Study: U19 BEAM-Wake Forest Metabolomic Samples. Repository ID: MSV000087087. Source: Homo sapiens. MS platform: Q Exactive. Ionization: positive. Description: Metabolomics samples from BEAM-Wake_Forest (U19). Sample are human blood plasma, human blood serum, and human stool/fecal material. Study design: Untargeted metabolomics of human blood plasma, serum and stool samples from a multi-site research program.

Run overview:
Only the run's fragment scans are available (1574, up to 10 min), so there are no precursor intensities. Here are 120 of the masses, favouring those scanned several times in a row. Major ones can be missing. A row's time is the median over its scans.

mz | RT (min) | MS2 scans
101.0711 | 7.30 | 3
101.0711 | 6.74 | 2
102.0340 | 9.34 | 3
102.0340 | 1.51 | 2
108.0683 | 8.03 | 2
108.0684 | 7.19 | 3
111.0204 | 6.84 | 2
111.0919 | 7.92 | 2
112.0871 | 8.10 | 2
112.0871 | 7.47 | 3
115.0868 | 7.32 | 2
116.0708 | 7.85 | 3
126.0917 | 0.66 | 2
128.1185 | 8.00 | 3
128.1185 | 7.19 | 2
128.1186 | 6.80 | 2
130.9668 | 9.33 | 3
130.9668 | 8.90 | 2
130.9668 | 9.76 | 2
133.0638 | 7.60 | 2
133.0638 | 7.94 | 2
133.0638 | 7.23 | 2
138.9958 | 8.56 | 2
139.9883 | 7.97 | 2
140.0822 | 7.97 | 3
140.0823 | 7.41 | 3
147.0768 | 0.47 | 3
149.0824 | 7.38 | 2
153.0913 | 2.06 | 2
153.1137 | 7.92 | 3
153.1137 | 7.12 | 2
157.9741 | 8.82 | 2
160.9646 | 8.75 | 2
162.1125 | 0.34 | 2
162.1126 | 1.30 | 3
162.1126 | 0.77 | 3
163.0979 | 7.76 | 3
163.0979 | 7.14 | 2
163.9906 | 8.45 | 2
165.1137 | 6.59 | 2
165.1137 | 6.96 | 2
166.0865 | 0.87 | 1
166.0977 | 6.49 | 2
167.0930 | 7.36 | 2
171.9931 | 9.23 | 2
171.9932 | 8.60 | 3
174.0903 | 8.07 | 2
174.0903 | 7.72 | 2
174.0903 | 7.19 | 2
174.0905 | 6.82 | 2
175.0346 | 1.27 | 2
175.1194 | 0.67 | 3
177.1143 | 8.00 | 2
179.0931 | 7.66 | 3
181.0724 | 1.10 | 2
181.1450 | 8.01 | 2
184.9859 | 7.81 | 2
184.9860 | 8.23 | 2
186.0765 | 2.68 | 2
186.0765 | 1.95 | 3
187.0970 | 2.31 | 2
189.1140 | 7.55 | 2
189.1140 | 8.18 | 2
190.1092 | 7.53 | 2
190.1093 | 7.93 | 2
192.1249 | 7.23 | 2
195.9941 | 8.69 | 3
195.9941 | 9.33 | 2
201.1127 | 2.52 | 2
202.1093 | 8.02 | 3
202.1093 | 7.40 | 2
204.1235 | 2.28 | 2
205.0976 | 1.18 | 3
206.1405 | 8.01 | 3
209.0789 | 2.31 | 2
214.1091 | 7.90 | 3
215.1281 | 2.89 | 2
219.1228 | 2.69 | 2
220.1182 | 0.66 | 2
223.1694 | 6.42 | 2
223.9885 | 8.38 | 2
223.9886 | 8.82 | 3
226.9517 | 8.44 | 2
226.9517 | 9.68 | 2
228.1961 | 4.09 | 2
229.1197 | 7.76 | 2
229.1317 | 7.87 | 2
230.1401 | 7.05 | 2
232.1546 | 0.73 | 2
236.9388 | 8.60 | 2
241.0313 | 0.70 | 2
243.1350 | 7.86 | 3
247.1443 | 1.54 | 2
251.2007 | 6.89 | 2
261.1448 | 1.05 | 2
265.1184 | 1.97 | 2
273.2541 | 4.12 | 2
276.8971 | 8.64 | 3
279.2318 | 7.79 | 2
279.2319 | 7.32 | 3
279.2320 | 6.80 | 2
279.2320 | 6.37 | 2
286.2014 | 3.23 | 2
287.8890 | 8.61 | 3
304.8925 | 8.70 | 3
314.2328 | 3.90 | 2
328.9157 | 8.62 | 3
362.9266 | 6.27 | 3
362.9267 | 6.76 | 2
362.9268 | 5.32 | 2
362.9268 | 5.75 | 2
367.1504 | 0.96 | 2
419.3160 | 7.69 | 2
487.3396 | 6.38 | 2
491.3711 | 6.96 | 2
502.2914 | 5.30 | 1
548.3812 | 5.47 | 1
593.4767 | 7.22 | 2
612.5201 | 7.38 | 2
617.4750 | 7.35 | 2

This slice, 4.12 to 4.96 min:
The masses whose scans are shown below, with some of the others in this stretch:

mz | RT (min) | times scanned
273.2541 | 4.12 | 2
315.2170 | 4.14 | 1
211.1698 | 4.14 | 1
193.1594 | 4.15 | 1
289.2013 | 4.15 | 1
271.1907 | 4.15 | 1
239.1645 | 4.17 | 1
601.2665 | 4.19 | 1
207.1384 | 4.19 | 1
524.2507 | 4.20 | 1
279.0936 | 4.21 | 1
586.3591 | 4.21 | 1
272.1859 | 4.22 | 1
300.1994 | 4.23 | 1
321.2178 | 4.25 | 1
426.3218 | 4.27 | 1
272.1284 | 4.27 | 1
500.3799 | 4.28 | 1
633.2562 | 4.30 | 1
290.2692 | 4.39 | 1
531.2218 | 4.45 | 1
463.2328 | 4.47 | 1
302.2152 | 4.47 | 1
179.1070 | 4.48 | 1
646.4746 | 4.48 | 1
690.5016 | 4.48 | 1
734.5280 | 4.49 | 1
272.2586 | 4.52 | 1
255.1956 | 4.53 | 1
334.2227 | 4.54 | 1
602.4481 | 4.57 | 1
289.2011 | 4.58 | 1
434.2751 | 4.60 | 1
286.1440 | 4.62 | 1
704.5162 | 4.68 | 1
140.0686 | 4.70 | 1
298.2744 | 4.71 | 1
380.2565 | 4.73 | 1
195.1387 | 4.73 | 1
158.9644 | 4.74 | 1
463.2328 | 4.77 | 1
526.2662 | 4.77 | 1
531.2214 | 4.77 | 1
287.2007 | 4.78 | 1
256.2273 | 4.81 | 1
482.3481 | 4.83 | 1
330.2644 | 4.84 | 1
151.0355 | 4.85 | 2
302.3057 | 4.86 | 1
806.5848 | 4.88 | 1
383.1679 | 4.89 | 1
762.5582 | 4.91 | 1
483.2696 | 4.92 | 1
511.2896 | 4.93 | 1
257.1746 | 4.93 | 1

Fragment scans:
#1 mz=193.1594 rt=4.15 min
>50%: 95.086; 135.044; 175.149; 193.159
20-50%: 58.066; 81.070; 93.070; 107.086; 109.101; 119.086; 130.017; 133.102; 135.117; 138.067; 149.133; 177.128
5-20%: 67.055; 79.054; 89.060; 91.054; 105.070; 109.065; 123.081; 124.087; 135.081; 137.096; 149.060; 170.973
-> Composition C13H21O+; not identified further. Possibly formed in the source. Confidence 1.00.
Peak assignments:
  67.055 C5H7+ (C8H14O lost)
  79.054 C6H7+ (C7H14O lost)
  81.070 C6H9+ (C7H12O lost)
  91.054 C7H7+ (C6H14O lost)
  93.070 C7H9+ (C6H12O lost)
  95.086 C7H11+ (C6H10O lost)
  105.070 C8H9+ (C5H12O lost)
  107.086 C8H11+ (C5H10O lost)
  109.065 C7H9O+ (C6H12 lost)
  109.101 C8H13+ (C5H8O lost)
  119.086 C9H11+ (C4H10O lost)
  123.081 C8H11O+ (C5H10 lost)
  133.102 C10H13+ (C3H8O lost)
  135.081 C9H11O+ (C4H10 lost)
  135.117 C10H15+ (C3H6O lost)
  137.096 C9H13O+ (C4H8 lost)
  149.133 C11H17+ (C2H4O lost)
  175.149 C13H19+ (H2O lost)
  177.128 C12H17O+ (CH4 lost)
  193.159 C13H21O+ precursor

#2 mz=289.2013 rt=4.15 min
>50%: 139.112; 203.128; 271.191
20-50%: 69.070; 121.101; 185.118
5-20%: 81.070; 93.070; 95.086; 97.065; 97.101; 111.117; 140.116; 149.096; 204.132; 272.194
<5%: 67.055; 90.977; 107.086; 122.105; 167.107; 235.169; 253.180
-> Tentatively neopentyl glycol sebacate, CC(C)(CO)COC(=O)CCCCCCCCC(=O)O (C15H28O5, [M+H]+). Confidence 0.51.
Peak assignments:
  67.055 C5H7+
  69.070 C5H9+
  81.070 C6H9+
  93.070 C7H9+
  95.086 C7H11+ (C8H18O5 lost)
  97.065 C6H9O+ (C9H20O4 lost)
  97.101 C7H13+ (C8H16O5 lost)
  107.086 C8H11+
  111.117 C8H15+ (C7H14O5 lost)
  121.101 C9H13+
  139.112 C9H15O+ (C6H14O4 lost)
  149.096 C10H13O+
  185.118 C10H17O3+ (C5H12O2 lost)
  203.128 C10H19O4+ (C5H10O lost)
  235.169 C15H23O2+ (3 H2O lost)
  253.180 C15H25O3+ (2 H2O lost)
  271.191 C15H27O4+ (H2O lost)
Structure candidates for C15H28O5 [M+H]+, most likely first:
  neopentyl glycol sebacate, CC(C)(CO)COC(=O)CCCCCCCCC(=O)O (51%)
  10-(5-hydroxypentoxy)-10-oxodecanoic acid, O=C(O)CCCCCCCCC(=O)OCCCCCO (4%)
  10-(4-hydroxypentoxy)-10-oxodecanoic acid, CC(O)CCCOC(=O)CCCCCCCCC(=O)O (4%)
  other (41%)

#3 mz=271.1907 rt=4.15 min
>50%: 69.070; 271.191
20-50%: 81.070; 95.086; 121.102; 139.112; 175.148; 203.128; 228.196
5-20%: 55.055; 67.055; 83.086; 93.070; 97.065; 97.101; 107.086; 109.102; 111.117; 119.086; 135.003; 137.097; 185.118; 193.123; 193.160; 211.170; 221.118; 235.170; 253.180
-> Appears at about the same time as scan 2, and the two masses fit one molecule, C15H28O5, as [M+H]+ there and [M+H-H2O]+ here. The ion is then C15H27O4+.
Peak assignments:
  55.055 C4H7+
  67.055 C5H7+
  69.070 C5H9+
  81.070 C6H9+ (C9H18O4 lost)
  83.086 C6H11+ (C9H16O4 lost)
  93.070 C7H9+ (C8H18O4 lost)
  95.086 C7H11+ (C8H16O4 lost)
  97.065 C6H9O+ (C9H18O3 lost)
  97.101 C7H13+ (C8H14O4 lost)
  107.086 C8H11+ (C7H16O4 lost)
  109.102 C8H13+ (C7H14O4 lost)
  111.117 C8H15+ (C7H12O4 lost)
  119.086 C9H11+
  121.102 C9H13+ (C6H14O4 lost)
  137.097 C9H13O+ (C6H14O3 lost)
  139.112 C9H15O+ (C6H12O3 lost)
  175.148 C13H19+
  185.118 C10H17O3+ (C5H10O lost)
  193.123 C12H17O2+
  193.160 C13H21O+ (C2H6O3 lost)
  203.128 C10H19O4+ (C5H8 lost)
  211.170 C13H23O2+ (C2H4O2 lost)
  235.170 C15H23O2+ (2 H2O lost)
  253.180 C15H25O3+ (H2O lost)
  271.191 C15H27O4+ precursor

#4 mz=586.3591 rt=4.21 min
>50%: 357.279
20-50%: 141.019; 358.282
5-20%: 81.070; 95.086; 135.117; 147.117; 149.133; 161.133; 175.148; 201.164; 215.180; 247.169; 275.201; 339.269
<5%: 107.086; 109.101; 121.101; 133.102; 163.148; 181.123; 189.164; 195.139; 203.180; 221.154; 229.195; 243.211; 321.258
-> Ion C30H52NO10+, likely [M+NH4]+ of C30H48O10; structure open. Confidence 0.99. Likely class: Steroids and steroid derivatives.
Peak assignments:
  81.070 C6H9+
  95.086 C7H11+
  121.101 C9H13+
  135.117 C10H15+
  141.019 C6H5O4+
  147.117 C11H15+
  149.133 C11H17+
  161.133 C12H17+
  163.148 C12H19+
  175.148 C13H19+
  181.123 C11H17O2+
  189.164 C14H21+
  195.139 C12H19O2+
  201.164 C15H21+
  215.180 C16H23+
  221.154 C14H21O2+
  243.211 C18H27+
  247.169 C16H23O2+
  275.201 C18H27O2+
  321.258 C24H33+
  357.279 C24H37O2+
Structure candidates for C30H48O10 [M+NH4]+, most likely first:
  CC(CCC(=O)O)C1CCC2C3C(O)CC4CC(OC5OC(C(=O)O)C(O)C(O)C5O)CCC4(C)C3CCC12C (14%)
  chenodeoxycholoyl-24-O-(beta-glucuronate), CC(CCC(=O)OC1OC(C(=O)O)C(O)C(O)C1O)C1CCC2C3C(O)CC4CC(O)CCC4(C)C3CCC12C (11%)
  hyodeoxycholate 6-O-(beta-glucuronate), CC(CCC(=O)O)C1CCC2C3CC(OC4OC(C(=O)O)C(O)C(O)C4O)C4CC(O)CCC4(C)C3CCC12C (6%)
  deoxycholic acid 3-glucuronide, CC(CCC(=O)O)C1CCC2C3CCC4CC(OC5OC(C(=O)O)C(O)C(O)C5O)CCC4(C)C3CC(O)C12C (5%)
  other (64%)

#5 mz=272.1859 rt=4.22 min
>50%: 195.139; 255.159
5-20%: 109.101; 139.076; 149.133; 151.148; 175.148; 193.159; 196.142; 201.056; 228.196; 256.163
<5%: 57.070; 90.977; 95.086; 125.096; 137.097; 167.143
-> Composition C14H26NO4+; not identified further. Confidence 1.00.
Peak assignments:
  57.070 C4H9+
  95.086 C7H11+ (C7H15NO4 lost)
  109.101 C8H13+ (C6H13NO4 lost)
  139.076 C8H11O2+ (C6H15NO2 lost)
  149.133 C11H17+ (C3H9NO4 lost)
  151.148 C11H19+ (C3H7NO4 lost)
  175.148 C13H19+
  193.159 C13H21O+ (CH5NO3 lost)
  195.139 C12H19O2+ (C2H7NO2 lost)
  228.196 C13H26NO2+ (CO2 lost)
  255.159 C14H23O4+ (NH3 lost)

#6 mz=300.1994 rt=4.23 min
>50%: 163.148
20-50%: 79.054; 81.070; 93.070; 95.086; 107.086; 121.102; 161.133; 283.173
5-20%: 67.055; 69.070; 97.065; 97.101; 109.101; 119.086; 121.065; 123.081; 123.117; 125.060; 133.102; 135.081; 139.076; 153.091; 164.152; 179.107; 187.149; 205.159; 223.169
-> Composition C16H30NO2S+; not identified further. Confidence 0.93.
Peak assignments:
  67.055 C5H7+
  69.070 C5H9+
  79.054 C6H7+
  81.070 C6H9+
  93.070 C7H9+
  95.086 C7H11+
  97.065 C6H9O+
  97.101 C7H13+
  107.086 C8H11+ (C8H19NO2S lost)
  109.101 C8H13+ (C8H17NO2S lost)
  119.086 C9H11+
  121.065 C8H9O+
  121.102 C9H13+ (C7H17NO2S lost)
  123.081 C8H11O+ (C8H19NOS lost)
  123.117 C9H15+ (C7H15NO2S lost)
  125.060 C7H9O2+ (C9H21NS lost)
  133.102 C10H13+
  135.081 C9H11O+
  139.076 C8H11O2+ (C8H19NS lost)
  153.091 C9H13O2+ (C7H17NS lost)
  161.133 C12H17+
  163.148 C12H19+ (C4H11NO2S lost)
  179.107 C11H15O2+
  187.149 C14H19+
  205.159 C14H21O+
  223.169 C14H23O2+ (C2H7NS lost)
  283.173 C16H27O2S+ (NH3 lost)

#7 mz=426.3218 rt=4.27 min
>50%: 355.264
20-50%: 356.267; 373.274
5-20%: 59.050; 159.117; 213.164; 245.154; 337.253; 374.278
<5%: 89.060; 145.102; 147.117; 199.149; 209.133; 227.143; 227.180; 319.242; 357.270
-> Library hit: cholic acid; C24H40O5; [M+NH4]+; CC(CCC(=O)O)C1CCC2C3C(O)CC4CC(O)CCC4(C)C3CC(O)C12C. Class: Steroids and steroid derivatives.
Peak assignments:
  145.102 C11H13+
  147.117 C11H15+
  159.117 C12H15+
  199.149 C15H19+
  209.133 C16H17+
  213.164 C16H21+
  227.143 C16H19O+
  227.180 C17H23+
  337.253 C24H33O+
  355.264 C24H35O2+
  373.274 C24H37O3+ (2 H2O + NH3 lost)

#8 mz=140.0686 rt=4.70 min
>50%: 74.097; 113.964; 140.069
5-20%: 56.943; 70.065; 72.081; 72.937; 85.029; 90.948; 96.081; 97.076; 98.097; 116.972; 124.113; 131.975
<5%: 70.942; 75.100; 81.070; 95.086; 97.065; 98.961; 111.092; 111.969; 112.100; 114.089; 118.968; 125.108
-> Fragments with one fitting formula: 72.081 C4H10N+, 70.065 C4H8N+. Often a marker: 70.065 (proline immonium); isomers are possible.

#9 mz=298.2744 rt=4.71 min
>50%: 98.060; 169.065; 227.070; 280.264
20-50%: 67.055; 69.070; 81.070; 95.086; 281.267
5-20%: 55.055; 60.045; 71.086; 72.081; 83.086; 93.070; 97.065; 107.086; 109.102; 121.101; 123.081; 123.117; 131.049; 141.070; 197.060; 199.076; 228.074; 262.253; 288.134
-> Ion C18H36NO2+, likely [M+H]+ of C18H35NO2; structure open. A better scan would help confirm this. Confidence 0.77.
Peak assignments:
  55.055 C4H7+
  60.045 C2H6NO+
  67.055 C5H7+
  69.070 C5H9+
  71.086 C5H11+
  72.081 C4H10N+
  81.070 C6H9+
  83.086 C6H11+
  93.070 C7H9+
  95.086 C7H11+
  97.065 C6H9O+
  98.060 C5H8NO+
  107.086 C8H11+
  109.102 C8H13+ (C10H23NO2 lost)
  121.101 C9H13+
  123.081 C8H11O+
  123.117 C9H15+ (C9H21NO2 lost)
  262.253 C18H32N+ (2 H2O lost)
  280.264 C18H34NO+ (H2O lost)
Structure candidates for C18H35NO2 [M+H]+, most likely first:
  2-amino-1-hydroxyoctadec-11-en-3-one, CCCCCCC=CCCCCCCCC(=O)C(N)CO (13%)
  other (87%)

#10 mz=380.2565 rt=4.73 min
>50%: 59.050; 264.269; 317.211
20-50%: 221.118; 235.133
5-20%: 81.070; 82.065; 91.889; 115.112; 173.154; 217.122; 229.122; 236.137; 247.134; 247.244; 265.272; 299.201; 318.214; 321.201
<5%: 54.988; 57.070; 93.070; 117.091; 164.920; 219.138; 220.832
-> Composition C18H39NO5P+; not identified further. Confidence 1.00.
Peak assignments:
  57.070 C4H9+
  59.050 C3H7O+
  81.070 C6H9+
  82.065 C5H8N+
  93.070 C7H9+
  115.112 C7H15O+
  117.091 C6H13O2+
  173.154 C10H21O2+

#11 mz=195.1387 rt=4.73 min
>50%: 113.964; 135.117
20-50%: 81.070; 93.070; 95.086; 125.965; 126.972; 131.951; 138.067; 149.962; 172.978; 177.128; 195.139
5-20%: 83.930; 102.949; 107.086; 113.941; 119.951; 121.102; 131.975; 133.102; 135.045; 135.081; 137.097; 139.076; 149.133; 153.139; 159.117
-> Ion C12H19O2+, likely [M+H]+ of C12H18O2; structure open.

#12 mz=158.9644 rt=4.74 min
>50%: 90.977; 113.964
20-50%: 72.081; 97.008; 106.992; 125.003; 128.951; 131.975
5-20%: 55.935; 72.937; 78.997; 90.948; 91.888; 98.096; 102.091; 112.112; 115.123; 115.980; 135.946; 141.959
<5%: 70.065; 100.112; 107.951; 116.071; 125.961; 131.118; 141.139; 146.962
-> Likely salt cluster ion. A better scan would help confirm this. Confidence 0.78.

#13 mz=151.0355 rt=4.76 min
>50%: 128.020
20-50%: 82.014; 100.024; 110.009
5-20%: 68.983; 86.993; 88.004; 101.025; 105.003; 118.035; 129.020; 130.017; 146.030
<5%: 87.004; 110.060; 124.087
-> Probably not a sample metabolite as such: magnesium adduct ion, MgC5H7N2O2+. Confidence 0.79.

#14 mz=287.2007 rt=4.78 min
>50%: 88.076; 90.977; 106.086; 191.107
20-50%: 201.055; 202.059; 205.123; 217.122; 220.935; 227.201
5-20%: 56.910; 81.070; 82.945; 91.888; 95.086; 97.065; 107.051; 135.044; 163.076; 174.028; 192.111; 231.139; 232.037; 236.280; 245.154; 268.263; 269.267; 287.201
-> Tentative composition C19H27O2+. This spectrum alone may not be enough to confirm it. Much of the strong signal is not assigned to this ion.

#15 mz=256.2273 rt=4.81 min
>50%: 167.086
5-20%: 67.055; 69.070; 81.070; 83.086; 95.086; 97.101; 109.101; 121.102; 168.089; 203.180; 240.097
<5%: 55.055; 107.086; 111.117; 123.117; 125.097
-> Composition C15H30NO2+; not identified further. A better scan would help confirm this. Much of the strong signal is not assigned to this ion.

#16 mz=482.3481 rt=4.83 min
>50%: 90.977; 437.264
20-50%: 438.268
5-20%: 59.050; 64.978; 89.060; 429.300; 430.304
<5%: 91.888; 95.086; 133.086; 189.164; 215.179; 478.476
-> Composition C27H48NO6+; not identified further. A better scan would help confirm this. Much of the strong signal is not assigned to this ion.

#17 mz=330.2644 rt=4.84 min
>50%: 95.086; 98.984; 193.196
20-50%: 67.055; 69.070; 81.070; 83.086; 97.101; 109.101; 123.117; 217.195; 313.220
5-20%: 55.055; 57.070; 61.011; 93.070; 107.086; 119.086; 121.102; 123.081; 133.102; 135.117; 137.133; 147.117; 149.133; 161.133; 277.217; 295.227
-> Ion C18H36NO4+, likely [M+NH4]+ of C18H32O4; structure open. Confidence 0.94.
Peak assignments:
  55.055 C4H7+
  57.070 C4H9+
  67.055 C5H7+
  69.070 C5H9+
  81.070 C6H9+
  83.086 C6H11+
  93.070 C7H9+
  95.086 C7H11+
  97.101 C7H13+
  107.086 C8H11+
  109.101 C8H13+
  119.086 C9H11+
  121.102 C9H13+
  123.081 C8H11O+
  123.117 C9H15+
  133.102 C10H13+
  135.117 C10H15+
  137.133 C10H17+ (C8H19NO4 lost)
  147.117 C11H15+
  149.133 C11H17+
  161.133 C12H17+
  193.196 C14H25+ (C4H11NO4 lost)
  217.195 C16H25+
  277.217 C18H29O2+ (2 H2O + NH3 lost)
  295.227 C18H31O3+ (H2O + NH3 lost)

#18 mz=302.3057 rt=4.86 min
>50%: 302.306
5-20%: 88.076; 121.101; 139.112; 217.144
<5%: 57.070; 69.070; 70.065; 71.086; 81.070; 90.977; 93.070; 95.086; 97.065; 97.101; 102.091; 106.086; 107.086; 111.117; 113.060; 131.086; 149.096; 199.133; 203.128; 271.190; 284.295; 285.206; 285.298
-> Composition C18H40NO2+; not identified further. Confidence 0.98.
Peak assignments:
  57.070 C4H9+
  69.070 C5H9+
  71.086 C5H11+
  81.070 C6H9+
  93.070 C7H9+
  95.086 C7H11+
  97.065 C6H9O+
  97.101 C7H13+
  107.086 C8H11+
  111.117 C8H15+
  121.101 C9H13+
  139.112 C9H15O+
  284.295 C18H38NO+ (H2O lost)
  302.306 C18H40NO2+ precursor

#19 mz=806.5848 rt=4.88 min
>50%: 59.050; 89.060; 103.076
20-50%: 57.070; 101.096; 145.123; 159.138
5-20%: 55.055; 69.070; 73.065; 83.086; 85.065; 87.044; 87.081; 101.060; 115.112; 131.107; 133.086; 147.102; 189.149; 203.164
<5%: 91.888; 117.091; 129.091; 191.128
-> Ion C39H84NO15+, likely [M+NH4]+ of C39H80O15; structure open. Confidence 0.79. Likely class: Organooxygen compounds.
Peak assignments:
  55.055 C4H7+
  57.070 C4H9+
  59.050 C3H7O+
  69.070 C5H9+
  73.065 C4H9O+
  83.086 C6H11+
  85.065 C5H9O+
  87.044 C4H7O2+
  87.081 C5H11O+
  89.060 C4H9O2+
  101.060 C5H9O2+
  101.096 C6H13O+
  103.076 C5H11O2+
  115.112 C7H15O+
  117.091 C6H13O2+
  131.107 C7H15O2+
  133.086 C6H13O3+
  145.123 C8H17O2+
  147.102 C7H15O3+
  159.138 C9H19O2+
  189.149 C10H21O3+
  203.164 C11H23O3+

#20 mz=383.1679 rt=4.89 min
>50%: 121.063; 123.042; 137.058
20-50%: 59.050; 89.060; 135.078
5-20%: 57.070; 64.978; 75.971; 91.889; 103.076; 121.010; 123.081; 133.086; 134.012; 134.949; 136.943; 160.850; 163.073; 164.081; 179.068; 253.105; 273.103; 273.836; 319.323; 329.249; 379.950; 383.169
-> Fragments with one fitting formula: 133.086 C6H13O3+, 123.081 C8H11O+, 103.076 C5H11O2+, 89.060 C4H9O2+, 59.050 C3H7O+, 57.070 C4H9+. Often a marker: 89.060 (polyethylene glycol unit); isomers are possible. Candidate ion formulas, none certain: C17H28NaO8+ 0.31.

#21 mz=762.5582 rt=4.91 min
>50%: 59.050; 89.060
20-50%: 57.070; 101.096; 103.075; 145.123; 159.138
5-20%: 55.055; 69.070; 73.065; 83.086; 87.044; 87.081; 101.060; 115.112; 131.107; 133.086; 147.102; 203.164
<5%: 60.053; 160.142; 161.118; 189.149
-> Tentative composition C37H80NO14+. Confidence 0.84. Likely class: Organooxygen compounds.
Peak assignments:
  55.055 C4H7+
  57.070 C4H9+
  59.050 C3H7O+
  69.070 C5H9+
  73.065 C4H9O+
  83.086 C6H11+
  87.044 C4H7O2+
  87.081 C5H11O+
  89.060 C4H9O2+
  101.060 C5H9O2+
  101.096 C6H13O+
  103.075 C5H11O2+
  115.112 C7H15O+
  131.107 C7H15O2+
  133.086 C6H13O3+
  145.123 C8H17O2+
  147.102 C7H15O3+
  159.138 C9H19O2+
  161.118 C8H17O3+
  203.164 C11H23O3+

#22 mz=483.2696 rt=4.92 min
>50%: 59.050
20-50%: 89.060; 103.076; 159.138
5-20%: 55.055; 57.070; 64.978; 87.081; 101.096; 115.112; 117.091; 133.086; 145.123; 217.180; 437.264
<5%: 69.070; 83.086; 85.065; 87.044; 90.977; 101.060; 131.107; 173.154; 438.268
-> Mass differences fit CH2O2 to 437.264. Fragments with one fitting formula: 159.138 C9H19O2+, 145.123 C8H17O2+, 133.086 C6H13O3+, 117.091 C6H13O2+, 115.112 C7H15O+, 103.076 C5H11O2+, 101.096 C6H13O+, 89.060 C4H9O2+, 87.081 C5H11O+, 59.050 C3H7O+, 57.070 C4H9+, 55.055 C4H7+. Often a marker: 89.060 (polyethylene glycol unit); isomers are possible. Candidate ion formulas, none certain: C24H39N2O8+ 0.40.

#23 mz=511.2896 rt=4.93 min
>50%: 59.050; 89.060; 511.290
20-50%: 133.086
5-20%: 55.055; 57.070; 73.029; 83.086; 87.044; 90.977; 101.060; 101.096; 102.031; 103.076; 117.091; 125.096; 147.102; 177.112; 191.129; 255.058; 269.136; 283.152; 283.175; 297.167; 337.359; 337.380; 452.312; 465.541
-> Tentative composition C25H44NaO9+. This ion alone may not settle the call. Confidence 0.69.
Peak assignments:
  55.055 C4H7+
  57.070 C4H9+
  59.050 C3H7O+
  73.029 C3H5O2+
  83.086 C6H11+
  87.044 C4H7O2+
  89.060 C4H9O2+
  101.060 C5H9O2+
  101.096 C6H13O+
  103.076 C5H11O2+
  117.091 C6H13O2+
  125.096 C8H13O+
  133.086 C6H13O3+
  147.102 C7H15O3+
  177.112 C8H17O4+
  191.129 C9H19O4+
  269.136 C12H22NaO5+
  283.152 C13H24NaO5+
  283.175 C12H27O7+
  297.167 C14H26NaO5+
  511.290 C25H44NaO9+ precursor

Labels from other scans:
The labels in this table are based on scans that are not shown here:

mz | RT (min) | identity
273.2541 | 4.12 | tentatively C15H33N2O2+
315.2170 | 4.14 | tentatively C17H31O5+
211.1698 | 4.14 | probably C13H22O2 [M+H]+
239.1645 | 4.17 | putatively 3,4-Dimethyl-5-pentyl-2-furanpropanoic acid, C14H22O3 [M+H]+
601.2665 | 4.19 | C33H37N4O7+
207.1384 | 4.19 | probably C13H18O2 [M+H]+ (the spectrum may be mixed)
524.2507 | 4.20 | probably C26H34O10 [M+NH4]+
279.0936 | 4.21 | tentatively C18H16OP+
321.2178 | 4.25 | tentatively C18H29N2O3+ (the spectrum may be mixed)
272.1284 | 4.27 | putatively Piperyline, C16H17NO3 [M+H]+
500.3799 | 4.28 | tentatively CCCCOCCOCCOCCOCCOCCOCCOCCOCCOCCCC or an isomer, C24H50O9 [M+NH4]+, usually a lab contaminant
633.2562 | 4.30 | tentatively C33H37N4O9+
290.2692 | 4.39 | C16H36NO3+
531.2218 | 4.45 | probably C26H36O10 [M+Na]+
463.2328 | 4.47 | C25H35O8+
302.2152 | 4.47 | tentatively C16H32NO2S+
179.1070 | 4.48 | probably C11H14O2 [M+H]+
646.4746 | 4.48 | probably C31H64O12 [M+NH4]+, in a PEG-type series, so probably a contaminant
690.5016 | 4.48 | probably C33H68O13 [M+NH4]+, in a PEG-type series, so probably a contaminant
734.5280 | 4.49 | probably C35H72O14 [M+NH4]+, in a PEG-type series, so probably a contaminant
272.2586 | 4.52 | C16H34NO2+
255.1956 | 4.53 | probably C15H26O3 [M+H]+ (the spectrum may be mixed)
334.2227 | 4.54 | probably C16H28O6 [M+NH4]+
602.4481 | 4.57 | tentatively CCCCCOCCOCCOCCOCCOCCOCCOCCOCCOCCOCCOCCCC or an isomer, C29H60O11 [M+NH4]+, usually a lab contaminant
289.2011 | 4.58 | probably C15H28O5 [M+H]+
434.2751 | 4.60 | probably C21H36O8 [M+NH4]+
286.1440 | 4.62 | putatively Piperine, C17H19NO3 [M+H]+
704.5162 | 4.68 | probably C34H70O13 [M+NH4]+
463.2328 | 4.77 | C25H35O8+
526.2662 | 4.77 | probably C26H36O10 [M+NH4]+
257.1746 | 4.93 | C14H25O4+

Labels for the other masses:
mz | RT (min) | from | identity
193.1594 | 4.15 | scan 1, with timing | probably [M+H-H2O]+ of the molecule that gives 211.1698 (C13H22O2)
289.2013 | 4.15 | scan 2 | tentatively neopentyl glycol sebacate, C15H28O5 [M+H]+, usually a lab contaminant
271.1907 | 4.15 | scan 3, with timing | probably [M+H-H2O]+ of the molecule that gives 289.2013 (tentatively neopentyl glycol sebacate), usually a lab contaminant
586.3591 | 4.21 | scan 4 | probably C30H48O10 [M+NH4]+
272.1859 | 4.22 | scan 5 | C14H26NO4+
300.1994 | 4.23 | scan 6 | C16H30NO2S+
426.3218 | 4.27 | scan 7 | putatively cholic acid, C24H40O5 [M+NH4]+
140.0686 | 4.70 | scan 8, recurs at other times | not assigned (perhaps background, or a peak's tail)
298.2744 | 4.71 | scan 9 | probably C18H35NO2 [M+H]+
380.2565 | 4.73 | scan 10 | C18H39NO5P+
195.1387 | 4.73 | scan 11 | probably C12H18O2 [M+H]+
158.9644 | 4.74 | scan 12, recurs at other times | probably a salt cluster ion (perhaps background, or a peak's tail)
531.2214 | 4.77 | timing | probably [M+Na]+ of the molecule that gives 526.2662 (C26H36O10)
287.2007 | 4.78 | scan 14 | tentatively C19H27O2+ (the spectrum may be mixed)
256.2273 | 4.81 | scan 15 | probably C15H30NO2+ (the spectrum may be mixed)
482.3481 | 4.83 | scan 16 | probably C27H48NO6+ (the spectrum may be mixed)
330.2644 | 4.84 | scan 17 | probably C18H32O4 [M+NH4]+
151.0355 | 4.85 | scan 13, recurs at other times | probably a magnesium adduct ion (perhaps background, or a peak's tail)
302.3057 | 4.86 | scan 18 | C18H40NO2+
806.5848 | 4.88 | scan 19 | probably C39H80O15 [M+NH4]+, in a PEG-type series, so probably a contaminant
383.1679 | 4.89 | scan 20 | not assigned
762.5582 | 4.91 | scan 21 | tentatively C37H80NO14+, in a PEG-type series, so probably a contaminant
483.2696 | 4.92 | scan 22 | not assigned
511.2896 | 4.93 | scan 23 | tentatively C25H44NaO9+

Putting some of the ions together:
- At 4.14 min, 2 masses probably come from one molecule, C13H22O2: 211.1698 [M+H]+ and 193.1594 [M+H-H2O]+.
- At 4.15 min, 2 masses probably come from one molecule, tentatively neopentyl glycol sebacate (C15H28O5), usually a lab contaminant: 289.2013 [M+H]+ and 271.1907 [M+H-H2O]+.
- At 4.77 min, 2 masses probably come from one molecule, C26H36O10: 526.2662 [M+NH4]+ and 531.2214 [M+Na]+.